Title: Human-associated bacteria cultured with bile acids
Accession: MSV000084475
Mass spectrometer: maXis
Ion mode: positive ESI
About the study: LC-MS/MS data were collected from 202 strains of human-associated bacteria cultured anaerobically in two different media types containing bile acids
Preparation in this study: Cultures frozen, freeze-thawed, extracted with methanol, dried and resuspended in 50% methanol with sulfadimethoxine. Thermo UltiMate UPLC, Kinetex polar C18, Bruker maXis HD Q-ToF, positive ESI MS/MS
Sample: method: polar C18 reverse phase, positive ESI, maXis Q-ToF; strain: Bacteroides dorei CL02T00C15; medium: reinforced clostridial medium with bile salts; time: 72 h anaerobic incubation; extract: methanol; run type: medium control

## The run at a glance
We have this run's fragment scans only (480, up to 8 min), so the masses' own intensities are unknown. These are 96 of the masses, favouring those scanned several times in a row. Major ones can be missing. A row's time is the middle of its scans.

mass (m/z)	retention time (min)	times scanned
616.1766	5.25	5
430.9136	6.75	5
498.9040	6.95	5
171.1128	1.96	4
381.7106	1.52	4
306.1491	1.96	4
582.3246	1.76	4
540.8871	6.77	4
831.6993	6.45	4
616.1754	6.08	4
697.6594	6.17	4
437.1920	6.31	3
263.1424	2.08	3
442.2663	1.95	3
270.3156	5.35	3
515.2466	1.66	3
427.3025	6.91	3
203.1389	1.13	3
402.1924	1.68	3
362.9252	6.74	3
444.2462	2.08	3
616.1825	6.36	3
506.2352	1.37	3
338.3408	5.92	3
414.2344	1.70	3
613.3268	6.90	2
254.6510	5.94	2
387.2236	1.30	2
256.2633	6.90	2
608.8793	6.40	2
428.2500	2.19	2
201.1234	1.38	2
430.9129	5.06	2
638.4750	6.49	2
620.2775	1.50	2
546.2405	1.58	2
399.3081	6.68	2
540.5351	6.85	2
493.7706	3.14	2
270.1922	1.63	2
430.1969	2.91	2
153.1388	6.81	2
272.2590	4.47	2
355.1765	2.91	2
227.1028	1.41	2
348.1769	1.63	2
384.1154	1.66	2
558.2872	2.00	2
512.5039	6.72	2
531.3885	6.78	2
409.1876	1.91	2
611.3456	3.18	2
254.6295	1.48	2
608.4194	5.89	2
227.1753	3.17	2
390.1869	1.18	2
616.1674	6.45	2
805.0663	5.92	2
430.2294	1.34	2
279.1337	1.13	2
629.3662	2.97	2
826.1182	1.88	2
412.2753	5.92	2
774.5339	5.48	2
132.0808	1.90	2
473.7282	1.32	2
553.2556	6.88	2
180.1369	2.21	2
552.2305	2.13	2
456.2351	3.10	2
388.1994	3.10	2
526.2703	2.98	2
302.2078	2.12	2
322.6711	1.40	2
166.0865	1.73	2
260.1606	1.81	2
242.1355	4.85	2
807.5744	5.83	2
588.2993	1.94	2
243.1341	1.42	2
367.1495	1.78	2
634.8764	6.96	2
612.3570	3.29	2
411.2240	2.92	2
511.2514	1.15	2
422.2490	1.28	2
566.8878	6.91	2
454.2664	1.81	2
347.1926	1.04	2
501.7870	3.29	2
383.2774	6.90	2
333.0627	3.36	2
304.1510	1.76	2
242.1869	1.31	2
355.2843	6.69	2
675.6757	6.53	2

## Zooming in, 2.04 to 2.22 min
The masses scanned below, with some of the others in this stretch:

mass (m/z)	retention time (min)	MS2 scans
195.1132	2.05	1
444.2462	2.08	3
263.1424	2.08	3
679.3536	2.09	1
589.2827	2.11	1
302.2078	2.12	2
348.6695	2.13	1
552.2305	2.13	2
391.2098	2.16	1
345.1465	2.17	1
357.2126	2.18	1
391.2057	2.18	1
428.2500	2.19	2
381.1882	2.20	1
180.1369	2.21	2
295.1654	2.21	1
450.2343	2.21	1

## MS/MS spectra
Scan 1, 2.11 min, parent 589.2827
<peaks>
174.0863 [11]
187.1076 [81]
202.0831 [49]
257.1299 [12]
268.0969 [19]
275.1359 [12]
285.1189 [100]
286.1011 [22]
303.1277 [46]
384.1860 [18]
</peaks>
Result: Ion formula probably C24H41N6O11+. The call may need more than this one scan. (p = 0.54).
Assigned peaks:
m/z 187.1076 C8H15N2O3+
m/z 202.0831 C7H12N3O4+
m/z 257.1299 C15H17N2O2+
m/z 268.0969 C16H14NO3+
m/z 275.1359 C10H19N4O5+
m/z 303.1277 C10H23O10+

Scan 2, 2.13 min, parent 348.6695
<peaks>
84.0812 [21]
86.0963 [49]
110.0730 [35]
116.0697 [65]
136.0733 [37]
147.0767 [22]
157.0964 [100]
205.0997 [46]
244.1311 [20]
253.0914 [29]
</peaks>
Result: Fragments with one fitting formula: 116.0697 C5H10NO2+, 86.0963 C5H12N+, 84.0812 C5H10N+. Possible markers: 86.0963 (leucine or isoleucine immonium), 84.0812 (lysine or pipecolate immonium).

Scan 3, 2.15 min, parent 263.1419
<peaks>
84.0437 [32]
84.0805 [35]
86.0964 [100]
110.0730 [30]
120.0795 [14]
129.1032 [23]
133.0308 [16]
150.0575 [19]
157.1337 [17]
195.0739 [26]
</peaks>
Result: Tentatively H-Ile-Met-OH, CCC(C)C(N)C(=O)NC(CCSC)C(=O)O or a related isomer (C11H22N2O3S, [M+H]+). (p = 0.58). Likely class: Carboxylic acids and derivatives.
Assigned peaks:
m/z 84.0437 C4H6NO+ (loss of C7H17NO2S)
m/z 84.0805 C5H10N+ (loss of C6H13NO3S)
m/z 86.0964 C5H12N+ (loss of C6H11NO3S)
m/z 133.0308 C5H9O2S+ (loss of C6H14N2O)
m/z 150.0575 C5H12NO2S+ (loss of C6H11NO)
m/z 157.1337 C8H17N2O+ (loss of C3H6O2S)
Chance of each structure for C11H22N2O3S [M+H]+:
H-Ile-Met-OH, CCC(C)C(N)C(=O)NC(CCSC)C(=O)O 9%
methionylisoleucine, CCC(C)C(NC(=O)C(N)CCSC)C(=O)O 4%
Leu-met, CSCCC(NC(=O)C(N)CC(C)C)C(=O)O 4%
something else 83%

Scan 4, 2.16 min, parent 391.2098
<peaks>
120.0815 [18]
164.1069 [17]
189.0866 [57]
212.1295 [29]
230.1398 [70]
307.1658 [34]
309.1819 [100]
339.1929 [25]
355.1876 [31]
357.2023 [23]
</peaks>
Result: Ion formula probably C17H31N2O8+. A better scan would help confirm this. (p = 0.60).
Assigned peaks:
m/z 120.0815 C8H10N+
m/z 164.1069 C10H14NO+
m/z 189.0866 C7H13N2O4+
m/z 230.1398 C11H20NO4+ (loss of C6H11NO4)
m/z 307.1658 C16H23N2O4+
m/z 309.1819 C16H25N2O4+
m/z 355.1876 C17H27N2O6+ (loss of 2 H2O)

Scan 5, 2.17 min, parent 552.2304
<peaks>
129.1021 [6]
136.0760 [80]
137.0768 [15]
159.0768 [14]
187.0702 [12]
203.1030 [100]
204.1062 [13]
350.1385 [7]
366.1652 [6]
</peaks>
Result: Tentatively CC(NC(=O)C(N)CC(=O)O)C(=O)NC(Cc1ccc(O)cc1)C(=O)N1CCCC1C(=O)NC(CO)C(=O)O or a related isomer (C24H33N5O10, [M+H]+). (p = 0.52).
Assigned peaks:
m/z 129.1021 C6H13N2O+
m/z 136.0760 C8H10NO+
m/z 159.0768 C6H11N2O3+
m/z 203.1030 C8H15N2O4+
m/z 350.1385 C21H20NO4+
m/z 366.1652 C17H24N3O6+ (loss of C7H10N2O4)

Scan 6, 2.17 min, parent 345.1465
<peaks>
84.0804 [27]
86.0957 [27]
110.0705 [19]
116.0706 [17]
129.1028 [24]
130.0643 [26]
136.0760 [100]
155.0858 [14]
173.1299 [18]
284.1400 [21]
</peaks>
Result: Tentatively Tyr-Tyr, NC(Cc1ccc(O)cc1)C(=O)NC(Cc1ccc(O)cc1)C(=O)O or a related isomer (C18H20N2O5, [M+H]+). A better scan would help confirm this. (p = 0.56).
Assigned peaks:
m/z 84.0804 C5H10N+
m/z 86.0957 C5H12N+
m/z 116.0706 C5H10NO2+
m/z 129.1028 C6H13N2O+
m/z 130.0643 C9H8N+
m/z 136.0760 C8H10NO+
m/z 155.0858 C12H11+ (loss of C6H10N2O5)
Chance of each structure for C18H20N2O5 [M+H]+:
Tyr-Tyr, NC(Cc1ccc(O)cc1)C(=O)NC(Cc1ccc(O)cc1)C(=O)O 26%
something else 74%

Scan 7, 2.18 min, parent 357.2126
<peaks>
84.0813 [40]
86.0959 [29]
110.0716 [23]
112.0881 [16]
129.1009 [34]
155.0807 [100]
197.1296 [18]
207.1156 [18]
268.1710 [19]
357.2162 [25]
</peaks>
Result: Ion formula probably C16H29N4O5+. A better scan would help confirm this. (p = 0.81).
Assigned peaks:
m/z 84.0813 C5H10N+
m/z 86.0959 C5H12N+
m/z 110.0716 C5H8N3+
m/z 155.0807 C7H11N2O2+
m/z 197.1296 C10H17N2O2+ (loss of C6H12N2O3)
m/z 357.2162 precursor

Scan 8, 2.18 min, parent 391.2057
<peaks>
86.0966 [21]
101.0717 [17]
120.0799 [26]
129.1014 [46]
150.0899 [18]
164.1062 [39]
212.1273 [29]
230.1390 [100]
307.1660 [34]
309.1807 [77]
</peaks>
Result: Ion formula probably C17H31N2O8+. A better scan would help confirm this. (p = 0.61).
Assigned peaks:
m/z 86.0966 C5H12N+
m/z 101.0717 C4H9N2O+
m/z 120.0799 C8H10N+
m/z 129.1014 C6H13N2O+
m/z 164.1062 C10H14NO+
m/z 212.1273 C11H18NO3+ (loss of C6H13NO5)
m/z 230.1390 C11H20NO4+ (loss of C6H11NO4)
m/z 307.1660 C16H23N2O4+
m/z 309.1807 C16H25N2O4+

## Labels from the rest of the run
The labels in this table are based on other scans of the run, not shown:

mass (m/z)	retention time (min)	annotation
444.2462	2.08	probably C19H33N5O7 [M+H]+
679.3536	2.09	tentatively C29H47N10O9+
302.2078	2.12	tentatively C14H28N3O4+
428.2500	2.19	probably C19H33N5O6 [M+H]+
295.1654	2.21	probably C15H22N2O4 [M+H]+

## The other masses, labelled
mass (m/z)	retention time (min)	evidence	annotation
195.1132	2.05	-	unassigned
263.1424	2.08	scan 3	tentatively H-Ile-Met-OH or an isomer, C11H22N2O3S [M+H]+
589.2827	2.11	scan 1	tentatively C24H41N6O11+
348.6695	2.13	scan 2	unassigned
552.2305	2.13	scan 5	tentatively CC(NC(=O)C(N)CC(=O)O)C(=O)NC(Cc1ccc(O)cc1)C(=O)N1CCCC1C(=O)NC(CO)C(=O)O or an isomer, C24H33N5O10 [M+H]+
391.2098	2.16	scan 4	tentatively C17H31N2O8+
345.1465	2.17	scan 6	tentatively Tyr-Tyr or an isomer, C18H20N2O5 [M+H]+
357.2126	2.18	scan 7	tentatively C16H29N4O5+
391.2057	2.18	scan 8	tentatively C17H31N2O8+
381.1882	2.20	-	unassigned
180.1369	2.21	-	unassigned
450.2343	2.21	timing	probably [M+Na]+ of the molecule that gives 428.2500 (C19H33N5O6)

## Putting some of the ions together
- At 2.19 min, 2 masses probably come from one molecule, C19H33N5O6: 428.2500 [M+H]+ and 450.2343 [M+Na]+.